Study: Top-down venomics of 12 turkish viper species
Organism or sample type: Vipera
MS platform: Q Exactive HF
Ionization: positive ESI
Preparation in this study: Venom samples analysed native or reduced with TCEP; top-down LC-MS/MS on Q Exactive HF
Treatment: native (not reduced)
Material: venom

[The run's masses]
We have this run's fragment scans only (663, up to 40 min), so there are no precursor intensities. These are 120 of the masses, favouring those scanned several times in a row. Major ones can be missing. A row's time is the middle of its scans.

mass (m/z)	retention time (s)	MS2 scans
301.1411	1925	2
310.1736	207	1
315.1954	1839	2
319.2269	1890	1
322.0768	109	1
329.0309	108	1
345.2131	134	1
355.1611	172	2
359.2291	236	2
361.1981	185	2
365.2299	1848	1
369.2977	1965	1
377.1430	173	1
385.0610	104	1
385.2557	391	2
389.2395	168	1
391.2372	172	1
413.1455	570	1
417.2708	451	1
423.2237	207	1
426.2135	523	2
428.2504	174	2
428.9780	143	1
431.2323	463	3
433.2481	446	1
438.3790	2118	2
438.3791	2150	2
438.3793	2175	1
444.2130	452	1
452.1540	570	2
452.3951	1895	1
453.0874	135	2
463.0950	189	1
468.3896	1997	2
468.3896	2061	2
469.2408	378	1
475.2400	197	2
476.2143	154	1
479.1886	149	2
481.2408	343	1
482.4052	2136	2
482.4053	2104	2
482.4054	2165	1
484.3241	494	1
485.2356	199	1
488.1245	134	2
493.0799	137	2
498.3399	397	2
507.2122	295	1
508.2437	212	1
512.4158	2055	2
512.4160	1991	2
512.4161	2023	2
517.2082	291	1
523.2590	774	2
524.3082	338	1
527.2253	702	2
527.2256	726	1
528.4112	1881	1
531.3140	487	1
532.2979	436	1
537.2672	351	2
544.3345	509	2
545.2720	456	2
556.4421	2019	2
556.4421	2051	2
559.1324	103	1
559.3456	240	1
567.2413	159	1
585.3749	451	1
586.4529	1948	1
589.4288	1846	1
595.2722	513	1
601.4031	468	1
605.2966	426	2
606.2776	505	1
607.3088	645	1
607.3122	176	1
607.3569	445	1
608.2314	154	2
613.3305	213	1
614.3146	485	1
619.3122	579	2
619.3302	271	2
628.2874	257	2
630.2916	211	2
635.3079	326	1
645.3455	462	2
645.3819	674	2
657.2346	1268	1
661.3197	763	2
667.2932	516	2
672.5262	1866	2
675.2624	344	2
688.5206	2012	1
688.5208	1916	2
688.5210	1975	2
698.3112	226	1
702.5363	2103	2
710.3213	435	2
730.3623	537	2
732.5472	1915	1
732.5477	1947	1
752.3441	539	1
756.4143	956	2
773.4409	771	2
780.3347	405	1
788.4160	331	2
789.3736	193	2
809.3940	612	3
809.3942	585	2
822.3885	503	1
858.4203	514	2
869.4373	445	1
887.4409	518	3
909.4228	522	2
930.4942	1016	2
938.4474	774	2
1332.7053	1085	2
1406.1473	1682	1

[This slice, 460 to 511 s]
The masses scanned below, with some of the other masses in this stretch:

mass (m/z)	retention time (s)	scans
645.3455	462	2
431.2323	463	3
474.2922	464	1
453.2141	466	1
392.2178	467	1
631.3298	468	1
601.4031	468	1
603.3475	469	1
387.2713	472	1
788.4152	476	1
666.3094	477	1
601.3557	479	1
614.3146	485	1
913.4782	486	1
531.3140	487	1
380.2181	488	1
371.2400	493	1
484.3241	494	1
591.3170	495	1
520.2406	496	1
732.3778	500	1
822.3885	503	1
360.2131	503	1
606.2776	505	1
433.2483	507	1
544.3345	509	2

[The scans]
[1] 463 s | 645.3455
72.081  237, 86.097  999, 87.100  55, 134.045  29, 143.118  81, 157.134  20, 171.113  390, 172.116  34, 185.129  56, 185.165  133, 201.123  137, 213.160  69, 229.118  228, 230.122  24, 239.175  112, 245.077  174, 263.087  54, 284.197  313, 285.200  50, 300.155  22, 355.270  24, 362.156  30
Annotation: By mass alone: 143.118 C7H15N2O+, 86.097 C5H12N+, 72.081 C4H10N+. Often a marker: 86.097 (leucine or isoleucine immonium); isomers are possible. Tentative formulas, best first: C28H49N6O11+, score 0.12.

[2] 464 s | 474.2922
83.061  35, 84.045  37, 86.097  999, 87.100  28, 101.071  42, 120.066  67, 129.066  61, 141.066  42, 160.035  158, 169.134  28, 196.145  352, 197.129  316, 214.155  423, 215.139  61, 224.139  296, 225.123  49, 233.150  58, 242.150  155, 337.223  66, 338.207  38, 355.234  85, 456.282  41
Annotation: C21H40N5O7+; most likely C21H39N5O7 as [M+H]+. No structure assigned. (p = 0.99).
Annotated peaks:
- 86.097: C5H12N+
- 101.071: C4H9N2O+
- 120.066: C4H10NO3+
- 129.066: C5H9N2O2+
- 141.066: C6H9N2O2+
- 196.145: C10H18N3O+
- 197.129: C10H17N2O2+
- 214.155: C10H20N3O2+
- 215.139: C10H19N2O3+
- 224.139: C11H18N3O2+
- 225.123: C11H17N2O3+
- 233.150: C10H21N2O4+
- 242.150: C11H20N3O3+
- 355.234: C17H31N4O4+
- 456.282: C21H38N5O6+ loss of H2O
Possible structures for C21H39N5O7 [M+H]+ (probability):
- 0.11 CC(C)CC(NC(=O)C(N)CCC(N)=O)C(=O)NC(CC(C)C)C(=O)NC(C(=O)O)C(C)O (in silico)
- 0.89 none of these

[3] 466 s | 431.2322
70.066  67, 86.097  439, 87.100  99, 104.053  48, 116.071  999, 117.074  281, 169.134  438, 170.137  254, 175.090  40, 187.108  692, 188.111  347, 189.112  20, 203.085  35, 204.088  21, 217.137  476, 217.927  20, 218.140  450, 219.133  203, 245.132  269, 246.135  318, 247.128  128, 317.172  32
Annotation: C19H35N4O5S+; most likely C19H34N4O5S as [M+H]+. No structure assigned. (p = 0.99). Likely class: Polypeptides.
Annotated peaks:
- 70.066: C4H8N+
- 86.097: C5H12N+
- 104.053: C4H10NS+
- 116.071: C5H10NO2+
- 169.134: C9H17N2O+
- 175.090: C7H15N2OS+
- 187.108: C8H15N2O3+
- 188.111: C9H18NOS+
- 217.137: C10H21N2OS+
- 218.140: C10H20NO4+
- 245.132: C11H21N2O2S+
- 246.135: C11H20NO5+

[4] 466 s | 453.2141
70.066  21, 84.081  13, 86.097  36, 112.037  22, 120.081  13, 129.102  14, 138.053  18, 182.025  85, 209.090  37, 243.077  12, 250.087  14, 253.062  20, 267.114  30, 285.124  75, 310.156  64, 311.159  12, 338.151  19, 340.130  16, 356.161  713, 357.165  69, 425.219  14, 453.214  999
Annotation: Comes out with scan 3, and together they fit one molecule, C19H34N4O5S, as [M+H]+ there and [M+Na]+ here. That would make the ion C19H34N4NaO5S+.
Annotated peaks:
- 86.097: C5H12N+
- 209.090: C8H14N2NaO3+
- 310.156: C13H25N3NaO2S+
- 356.161: C14H27N3NaO4S+ loss of C5H7NO
- 453.214: C19H34N4NaO5S+ precursor

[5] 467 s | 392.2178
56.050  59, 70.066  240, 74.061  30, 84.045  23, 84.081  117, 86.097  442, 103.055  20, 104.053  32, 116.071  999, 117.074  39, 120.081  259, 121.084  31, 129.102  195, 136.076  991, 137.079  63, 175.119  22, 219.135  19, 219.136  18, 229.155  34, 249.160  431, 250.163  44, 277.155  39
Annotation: Tentatively Tyr-Ile-Pro, CCC(C)C(NC(=O)C(N)Cc1ccc(O)cc1)C(=O)N1CCCC1C(=O)O or a related isomer (C20H29N3O5, [M+H]+). (p = 0.52).
Annotated peaks:
- 56.050: C3H6N+
- 70.066: C4H8N+
- 84.081: C5H10N+
- 86.097: C5H12N+
- 116.071: C5H10NO2+
- 120.081: C8H10N+
- 129.102: C6H13N2O+
- 136.076: C8H10NO+
- 249.160: C14H21N2O2+
Possible structures for C20H29N3O5 [M+H]+ (probability):
- 0.24 Tyr-Ile-Pro, CCC(C)C(NC(=O)C(N)Cc1ccc(O)cc1)C(=O)N1CCCC1C(=O)O
- 0.05 Tyr-Leu-Pro, CC(C)CC(NC(=O)C(N)Cc1ccc(O)cc1)C(=O)N1CCCC1C(=O)O
- 0.03 Leu-Tyr-Pro, CC(C)CC(N)C(=O)NC(Cc1ccc(O)cc1)C(=O)N1CCCC1C(=O)O
- 0.03 Ile-Tyr-Pro, CCC(C)C(N)C(=O)NC(Cc1ccc(O)cc1)C(=O)N1CCCC1C(=O)O
- 0.65 none of these

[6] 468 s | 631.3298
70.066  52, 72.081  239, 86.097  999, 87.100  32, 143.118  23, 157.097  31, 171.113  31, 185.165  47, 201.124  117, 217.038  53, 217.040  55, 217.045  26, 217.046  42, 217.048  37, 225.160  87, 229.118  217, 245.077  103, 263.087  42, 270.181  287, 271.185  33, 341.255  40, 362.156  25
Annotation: By mass alone: 86.097 C5H12N+, 72.081 C4H10N+, 70.066 C4H8N+. Often a marker: 86.097 (leucine or isoleucine immonium); isomers are possible.

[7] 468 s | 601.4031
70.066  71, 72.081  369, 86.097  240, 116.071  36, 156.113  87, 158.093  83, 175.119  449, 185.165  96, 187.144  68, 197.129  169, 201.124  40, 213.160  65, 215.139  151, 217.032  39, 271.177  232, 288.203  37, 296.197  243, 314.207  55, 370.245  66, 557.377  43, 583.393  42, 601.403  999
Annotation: C27H53N8O7+; most likely C27H52N8O7 as [M+H]+. No structure assigned. (p = 0.99).
Annotated peaks:
- 70.066: C4H8N+
- 72.081: C4H10N+
- 86.097: C5H12N+
- 116.071: C5H10NO2+
- 156.113: C7H14N3O+
- 158.093: C6H12N3O2+
- 175.119: C6H15N4O2+
- 185.165: C10H21N2O+
- 187.144: C9H19N2O2+
- 197.129: C10H17N2O2+
- 201.124: C9H17N2O3+
- 213.160: C11H21N2O2+
- 215.139: C10H19N2O3+
- 271.177: C12H23N4O3+
- 288.203: C12H26N5O3+
- 296.197: C15H26N3O3+
- 557.377: C25H49N8O6+ loss of C2H4O
- 583.393: C27H51N8O6+ loss of H2O
- 601.403: C27H53N8O7+ precursor

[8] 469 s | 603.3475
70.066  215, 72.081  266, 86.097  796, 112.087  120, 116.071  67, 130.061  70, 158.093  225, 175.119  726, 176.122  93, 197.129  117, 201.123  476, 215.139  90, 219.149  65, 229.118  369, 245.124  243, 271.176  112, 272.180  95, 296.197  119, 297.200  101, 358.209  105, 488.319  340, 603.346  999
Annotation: By mass alone: 158.093 C6H12N3O2+, 116.071 C5H10NO2+, 112.087 C5H10N3+, 86.097 C5H12N+, 72.081 C4H10N+, 70.066 C4H8N+. Often a marker: 86.097 (leucine or isoleucine immonium), 70.066 (proline immonium); isomers are possible.

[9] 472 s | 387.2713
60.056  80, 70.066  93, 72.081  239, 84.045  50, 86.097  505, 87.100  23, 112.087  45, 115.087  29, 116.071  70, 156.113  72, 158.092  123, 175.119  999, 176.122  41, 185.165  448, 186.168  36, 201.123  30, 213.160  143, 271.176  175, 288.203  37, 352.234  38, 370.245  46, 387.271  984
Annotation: Tentatively VIR, CCC(C)C(NC(=O)C(N)C(C)C)C(=O)NC(CCCN=C(N)N)C(=O)O or a related isomer (C17H34N6O4, [M+H]+). (p = 0.52). Likely class: Polypeptides.
Annotated peaks:
- 70.066: C4H8N+
- 72.081: C4H10N+
- 84.045: C4H6NO+
- 86.097: C5H12N+
- 112.087: C5H10N3+
- 116.071: C5H10NO2+
- 156.113: C7H14N3O+
- 158.092: C6H12N3O2+
- 175.119: C6H15N4O2+
- 185.165: C10H21N2O+
- 213.160: C11H21N2O2+
- 271.176: C12H23N4O3+
- 370.245: C17H32N5O4+ loss of NH3
- 387.271: C17H35N6O4+ precursor
Possible structures for C17H34N6O4 [M+H]+ (probability):
- 0.09 VIR, CCC(C)C(NC(=O)C(N)C(C)C)C(=O)NC(CCCN=C(N)N)C(=O)O
- 0.09 valylleucylarginine, CC(C)CC(NC(=O)C(N)C(C)C)C(=O)NC(CCCN=C(N)N)C(=O)O
- 0.82 none of these

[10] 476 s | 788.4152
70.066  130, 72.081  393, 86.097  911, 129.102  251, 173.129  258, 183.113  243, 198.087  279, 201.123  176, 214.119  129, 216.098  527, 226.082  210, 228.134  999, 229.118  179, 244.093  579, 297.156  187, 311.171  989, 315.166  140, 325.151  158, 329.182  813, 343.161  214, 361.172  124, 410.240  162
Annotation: By mass alone: 129.102 C6H13N2O+, 86.097 C5H12N+, 72.081 C4H10N+, 70.066 C4H8N+. Often a marker: 86.097 (leucine or isoleucine immonium); isomers are possible.

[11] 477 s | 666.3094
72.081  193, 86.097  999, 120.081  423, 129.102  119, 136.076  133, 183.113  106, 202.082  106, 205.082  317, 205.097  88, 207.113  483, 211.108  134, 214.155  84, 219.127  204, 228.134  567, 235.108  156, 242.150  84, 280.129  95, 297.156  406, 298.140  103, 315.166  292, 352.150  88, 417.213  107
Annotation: By mass alone: 136.076 C8H10NO+, 129.102 C6H13N2O+, 120.081 C8H10N+, 86.097 C5H12N+, 72.081 C4H10N+. Often a marker: 120.081 (phenylalanine immonium); isomers are possible.

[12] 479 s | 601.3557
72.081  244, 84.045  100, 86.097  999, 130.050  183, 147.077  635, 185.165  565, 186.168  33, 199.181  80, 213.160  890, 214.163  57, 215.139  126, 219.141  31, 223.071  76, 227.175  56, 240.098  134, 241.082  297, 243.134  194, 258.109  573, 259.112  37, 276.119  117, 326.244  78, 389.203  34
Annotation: C27H49N6O9+; most likely C27H48N6O9 as [M+H]+. No structure assigned. (p = 0.80).
Annotated peaks:
- 72.081: C4H10N+
- 84.045: C4H6NO+
- 86.097: C5H12N+
- 130.050: C5H8NO3+
- 147.077: C5H11N2O3+
- 185.165: C10H21N2O+
- 199.181: C11H23N2O+
- 213.160: C11H21N2O2+
- 215.139: C10H19N2O3+
- 223.071: C10H11N2O4+
- 227.175: C12H23N2O2+
- 240.098: C10H14N3O4+
- 241.082: C10H13N2O5+
- 243.134: C11H19N2O4+
- 258.109: C10H16N3O5+
- 276.119: C10H18N3O6+

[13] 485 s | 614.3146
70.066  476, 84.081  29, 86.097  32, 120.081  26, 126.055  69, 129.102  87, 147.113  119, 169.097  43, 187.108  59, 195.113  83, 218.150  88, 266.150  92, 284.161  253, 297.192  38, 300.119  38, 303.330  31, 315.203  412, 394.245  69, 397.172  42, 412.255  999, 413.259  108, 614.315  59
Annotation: Best ion formula, uncertain: C26H44N7O10+. (p = 0.59).
Annotated peaks:
- 70.066: C4H8N+
- 126.055: C6H8NO2+
- 129.102: C6H13N2O+
- 147.113: C6H15N2O2+
- 169.097: C8H13N2O2+
- 187.108: C8H15N2O3+
- 195.113: C10H15N2O2+
- 218.150: C9H20N3O3+
- 266.150: C13H20N3O3+
- 284.161: C13H22N3O4+
- 614.315: C26H44N7O10+ precursor
Possible structures for C26H43N7O10 [M+H]+ (probability):
- 0.11 CC(NC(=O)C1CCCN1C(=O)C(CCCCN)NC(=O)C1CCCN1C(=O)C(CO)NC(=O)C(N)CC(=O)O)C(=O)O (in silico)
- 0.89 none of these

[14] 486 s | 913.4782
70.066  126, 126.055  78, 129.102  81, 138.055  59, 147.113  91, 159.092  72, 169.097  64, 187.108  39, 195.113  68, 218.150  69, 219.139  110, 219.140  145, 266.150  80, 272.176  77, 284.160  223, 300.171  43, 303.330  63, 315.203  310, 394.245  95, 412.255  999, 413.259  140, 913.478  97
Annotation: By mass alone: 159.092 C10H11N2+, 147.113 C6H15N2O2+, 138.055 C7H8NO2+, 129.102 C6H13N2O+, 126.055 C6H8NO2+, 70.066 C4H8N+.

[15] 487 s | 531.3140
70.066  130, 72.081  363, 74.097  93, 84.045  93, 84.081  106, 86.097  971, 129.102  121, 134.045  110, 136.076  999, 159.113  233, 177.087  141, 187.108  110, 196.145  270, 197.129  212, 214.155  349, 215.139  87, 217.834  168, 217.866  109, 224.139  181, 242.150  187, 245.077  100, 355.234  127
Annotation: By mass alone: 136.076 C8H10NO+, 129.102 C6H13N2O+, 86.097 C5H12N+, 84.081 C5H10N+, 84.045 C4H6NO+, 74.097 C4H12N+, 72.081 C4H10N+, 70.066 C4H8N+. Often a marker: 136.076 (tyrosine immonium), 86.097 (leucine or isoleucine immonium); isomers are possible. Tentative formulas, best first: C23H43N6O8+, score 0.11.

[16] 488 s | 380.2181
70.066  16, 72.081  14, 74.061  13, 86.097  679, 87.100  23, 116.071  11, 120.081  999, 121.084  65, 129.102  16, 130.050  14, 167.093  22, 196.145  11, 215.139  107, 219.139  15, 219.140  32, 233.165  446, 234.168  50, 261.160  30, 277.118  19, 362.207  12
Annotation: C19H30N3O5+; most likely C19H29N3O5 as [M+H]+. No structure assigned. (p = 0.98).
Annotated peaks:
- 86.097: C5H12N+
- 120.081: C8H10N+
- 215.139: C10H19N2O3+
- 233.165: C14H21N2O+
Possible structures for C19H29N3O5 [M+H]+ (probability):
- 0.22 Ile-Phe-Thr, CCC(C)C(N)C(=O)NC(Cc1ccccc1)C(=O)NC(C(=O)O)C(C)O
- 0.19 Leu-Phe-Thr, CC(C)CC(N)C(=O)NC(Cc1ccccc1)C(=O)NC(C(=O)O)C(C)O
- 0.59 none of these

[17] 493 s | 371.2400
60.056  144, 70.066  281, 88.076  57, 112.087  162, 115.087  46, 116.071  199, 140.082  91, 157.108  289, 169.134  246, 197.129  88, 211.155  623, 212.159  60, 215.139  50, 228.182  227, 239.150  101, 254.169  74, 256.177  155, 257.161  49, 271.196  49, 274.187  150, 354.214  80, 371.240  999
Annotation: Tentatively Arg-Val-Pro, CC(C)C(NC(=O)C(N)CCCN=C(N)N)C(=O)N1CCCC1C(=O)O or a related isomer (C16H30N6O4, [M+H]+). (p = 0.51).
Annotated peaks:
- 70.066: C4H8N+
- 88.076: C4H10NO+
- 112.087: C5H10N3+
- 115.087: C5H11N2O+
- 116.071: C5H10NO2+
- 140.082: C6H10N3O+
- 157.108: C6H13N4O+
- 169.134: C9H17N2O+
- 197.129: C10H17N2O2+
- 211.155: C10H19N4O+
- 215.139: C10H19N2O3+
- 228.182: C10H22N5O+
- 239.150: C11H19N4O2+
- 256.177: C11H22N5O2+
- 257.161: C11H21N4O3+
- 274.187: C11H24N5O3+ loss of C5H7NO
- 354.214: C16H28N5O4+ loss of NH3
- 371.240: C16H31N6O4+ precursor
Possible structures for C16H30N6O4 [M+H]+ (probability):
- 0.22 Arg-Val-Pro, CC(C)C(NC(=O)C(N)CCCN=C(N)N)C(=O)N1CCCC1C(=O)O
- 0.78 none of these

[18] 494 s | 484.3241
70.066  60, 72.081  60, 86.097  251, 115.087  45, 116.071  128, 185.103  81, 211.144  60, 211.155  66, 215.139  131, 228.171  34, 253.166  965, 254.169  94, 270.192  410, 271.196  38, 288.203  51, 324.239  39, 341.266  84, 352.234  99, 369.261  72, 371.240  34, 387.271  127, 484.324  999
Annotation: C22H42N7O5+; most likely C22H41N7O5 as [M+H]+. No structure assigned. (p = 1.00). Likely class: Polypeptides.
Annotated peaks:
- 70.066: C4H8N+
- 72.081: C4H10N+
- 86.097: C5H12N+
- 115.087: C5H11N2O+
- 116.071: C5H10NO2+
- 185.103: C7H13N4O2+
- 211.144: C11H19N2O2+
- 211.155: C10H19N4O+
- 215.139: C10H19N2O3+
- 253.166: C12H21N4O2+
- 270.192: C12H24N5O2+
- 288.203: C12H26N5O3+
- 341.266: C16H33N6O2+
- 352.234: C17H30N5O3+
- 369.261: C17H33N6O3+
- 387.271: C17H35N6O4+ loss of C5H7NO
- 484.324: C22H42N7O5+ precursor

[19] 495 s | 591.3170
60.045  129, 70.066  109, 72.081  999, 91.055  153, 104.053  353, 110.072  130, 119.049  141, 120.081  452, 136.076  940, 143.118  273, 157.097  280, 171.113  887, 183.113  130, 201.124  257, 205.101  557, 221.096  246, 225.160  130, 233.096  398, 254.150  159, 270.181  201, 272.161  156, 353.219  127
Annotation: C25H47N6O8S+; most likely C25H46N6O8S as [M+H]+. No structure assigned. (p = 0.95). Likely class: Carboxylic acids and derivatives.
Annotated peaks:
- 60.045: C2H6NO+
- 70.066: C4H8N+
- 72.081: C4H10N+
- 91.055: C7H7+
- 104.053: C4H10NS+
- 110.072: C5H8N3+
- 119.049: C8H7O+
- 120.081: C8H10N+
- 136.076: C8H10NO+
- 143.118: C7H15N2O+
- 157.097: C7H13N2O2+
- 171.113: C8H15N2O2+
- 183.113: C9H15N2O2+
- 201.124: C9H17N2O3+
- 205.101: C8H17N2O2S+
- 221.096: C8H17N2O3S+
- 225.160: C12H21N2O2+
- 233.096: C9H17N2O3S+
- 254.150: C12H20N3O3+
- 270.181: C13H24N3O3+
- 272.161: C12H22N3O4+

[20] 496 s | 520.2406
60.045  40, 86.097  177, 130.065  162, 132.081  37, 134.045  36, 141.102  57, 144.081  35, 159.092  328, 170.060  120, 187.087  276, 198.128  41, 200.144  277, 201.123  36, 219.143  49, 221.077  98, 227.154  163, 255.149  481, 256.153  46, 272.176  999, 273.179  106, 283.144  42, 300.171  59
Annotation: C24H34N5O8+; most likely C24H33N5O8 as [M+H]+. No structure assigned. (p = 1.00).
Annotated peaks:
- 86.097: C5H12N+
- 130.065: C9H8N+
- 141.102: C7H13N2O+
- 159.092: C10H11N2+
- 170.060: C11H8NO+
- 187.087: C11H11N2O+
- 198.128: C14H16N+
- 200.144: C14H18N+
- 221.077: C7H13N2O6+
- 227.154: C15H19N2+
- 255.149: C16H19N2O+
- 272.176: C16H22N3O+
- 300.171: C17H22N3O2+

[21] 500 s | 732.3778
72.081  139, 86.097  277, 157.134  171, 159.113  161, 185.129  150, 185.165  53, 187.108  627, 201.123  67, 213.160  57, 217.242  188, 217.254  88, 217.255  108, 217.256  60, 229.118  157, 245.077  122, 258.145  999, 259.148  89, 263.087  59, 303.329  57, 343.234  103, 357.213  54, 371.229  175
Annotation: Best ion formula, uncertain: C31H54N7O13+. (p = 0.57).
Annotated peaks:
- 72.081: C4H10N+
- 86.097: C5H12N+
- 157.134: C8H17N2O+
- 159.113: C7H15N2O2+
- 185.129: C9H17N2O2+
- 185.165: C10H21N2O+
- 187.108: C8H15N2O3+
- 201.123: C9H17N2O3+
- 213.160: C11H21N2O2+
- 229.118: C10H17N2O4+
- 245.077: C9H13N2O6+
- 258.145: C11H20N3O4+

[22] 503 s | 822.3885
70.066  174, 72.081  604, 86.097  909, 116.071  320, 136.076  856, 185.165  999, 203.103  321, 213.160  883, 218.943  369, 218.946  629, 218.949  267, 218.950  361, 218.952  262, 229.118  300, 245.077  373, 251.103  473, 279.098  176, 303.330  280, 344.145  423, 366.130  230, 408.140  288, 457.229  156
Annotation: By mass alone: 136.076 C8H10NO+, 116.071 C5H10NO2+, 86.097 C5H12N+, 72.081 C4H10N+, 70.066 C4H8N+. Often a marker: 136.076 (tyrosine immonium), 86.097 (leucine or isoleucine immonium), 70.066 (proline immonium); isomers are possible.

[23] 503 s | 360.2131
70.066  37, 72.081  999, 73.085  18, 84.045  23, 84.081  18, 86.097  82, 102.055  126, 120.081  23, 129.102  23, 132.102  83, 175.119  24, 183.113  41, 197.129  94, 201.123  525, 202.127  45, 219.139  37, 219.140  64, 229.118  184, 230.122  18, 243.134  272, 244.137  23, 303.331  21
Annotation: C16H30N3O6+; most likely C16H29N3O6 as [M+H]+. No structure assigned. (p = 0.96).
Annotated peaks:
- 72.081: C4H10N+
- 86.097: C5H12N+
- 102.055: C4H8NO2+
- 132.102: C6H14NO2+
- 183.113: C9H15N2O2+
- 197.129: C10H17N2O2+
- 201.123: C9H17N2O3+
- 229.118: C10H17N2O4+
- 243.134: C11H19N2O4+
Possible structures for C16H29N3O6 [M+H]+ (probability):
- 0.07 Val-Glu-Ile, CCC(C)C(NC(=O)C(CCC(=O)O)NC(=O)C(N)C(C)C)C(=O)O
- 0.03 Glu-Val-Ile, CCC(C)C(NC(=O)C(NC(=O)C(N)CCC(=O)O)C(C)C)C(=O)O
- 0.90 none of these

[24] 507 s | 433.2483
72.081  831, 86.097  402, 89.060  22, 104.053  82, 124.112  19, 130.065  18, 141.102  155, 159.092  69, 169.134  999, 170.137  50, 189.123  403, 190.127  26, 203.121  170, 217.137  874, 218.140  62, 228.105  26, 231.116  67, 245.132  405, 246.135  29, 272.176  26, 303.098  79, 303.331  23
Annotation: Best ion formula, uncertain: C19H37N4O5S+. (p = 0.81).
Annotated peaks:
- 72.081: C4H10N+
- 86.097: C5H12N+
- 104.053: C4H10NS+
- 141.102: C7H13N2O+
- 159.092: C10H11N2+
- 169.134: C9H17N2O+
- 189.123: C8H17N2O3+
- 203.121: C9H19N2OS+
- 217.137: C10H21N2OS+
- 231.116: C10H19N2O2S+
- 245.132: C11H21N2O2S+

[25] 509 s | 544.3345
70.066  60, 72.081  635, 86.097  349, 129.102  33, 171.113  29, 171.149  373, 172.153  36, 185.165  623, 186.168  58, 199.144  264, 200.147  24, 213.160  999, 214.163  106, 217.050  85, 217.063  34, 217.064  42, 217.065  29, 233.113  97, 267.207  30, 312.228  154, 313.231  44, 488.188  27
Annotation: Tentatively CC(C)C(N)C(=O)NC(C(=O)NC(C(=O)NC(C(=O)NC(CCC(=O)O)C(=O)O)C(C)C)C(C)C)C(C)C or a related isomer (C25H45N5O8, [M+H]+). (p = 0.50). Likely class: Carboxylic acids and derivatives.
Annotated peaks:
- 70.066: C4H8N+
- 72.081: C4H10N+
- 86.097: C5H12N+
- 171.149: C9H19N2O+
- 185.165: C10H21N2O+
- 199.144: C10H19N2O2+
- 213.160: C11H21N2O2+
- 217.050: C12H9O4+
- 233.113: C9H17N2O5+
- 312.228: C16H30N3O3+

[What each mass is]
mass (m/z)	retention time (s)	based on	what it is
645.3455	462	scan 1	unknown
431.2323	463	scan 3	probably C19H34N4O5S [M+H]+
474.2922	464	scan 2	probably C21H39N5O7 [M+H]+
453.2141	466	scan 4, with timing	probably [M+Na]+ of the molecule that gives 431.2323 (C19H34N4O5S)
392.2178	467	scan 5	tentatively Tyr-Ile-Pro or an isomer, C20H29N3O5 [M+H]+
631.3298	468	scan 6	unknown
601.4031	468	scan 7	probably C27H52N8O7 [M+H]+
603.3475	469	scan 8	unknown
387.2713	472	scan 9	tentatively VIR or an isomer, C17H34N6O4 [M+H]+
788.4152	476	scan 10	unknown
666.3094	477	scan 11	unknown
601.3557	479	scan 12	probably C27H48N6O9 [M+H]+
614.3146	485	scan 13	tentatively C26H44N7O10+
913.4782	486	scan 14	unknown
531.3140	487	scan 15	unknown
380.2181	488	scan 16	probably C19H29N3O5 [M+H]+
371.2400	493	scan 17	tentatively Arg-Val-Pro or an isomer, C16H30N6O4 [M+H]+
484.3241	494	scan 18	probably C22H41N7O5 [M+H]+
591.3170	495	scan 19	probably C25H46N6O8S [M+H]+
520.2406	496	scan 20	probably C24H33N5O8 [M+H]+
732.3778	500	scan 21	tentatively C31H54N7O13+
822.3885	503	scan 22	unknown
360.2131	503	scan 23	probably C16H29N3O6 [M+H]+
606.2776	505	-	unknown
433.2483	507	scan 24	tentatively C19H37N4O5S+
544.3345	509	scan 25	tentatively CC(C)C(N)C(=O)NC(C(=O)NC(C(=O)NC(C(=O)NC(CCC(=O)O)C(=O)O)C(C)C)C(C)C)C(C)C or an isomer, C25H45N5O8 [M+H]+

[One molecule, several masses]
- At 463 s, 2 masses probably come from one molecule, C19H34N4O5S: 431.2323 [M+H]+ and 453.2141 [M+Na]+.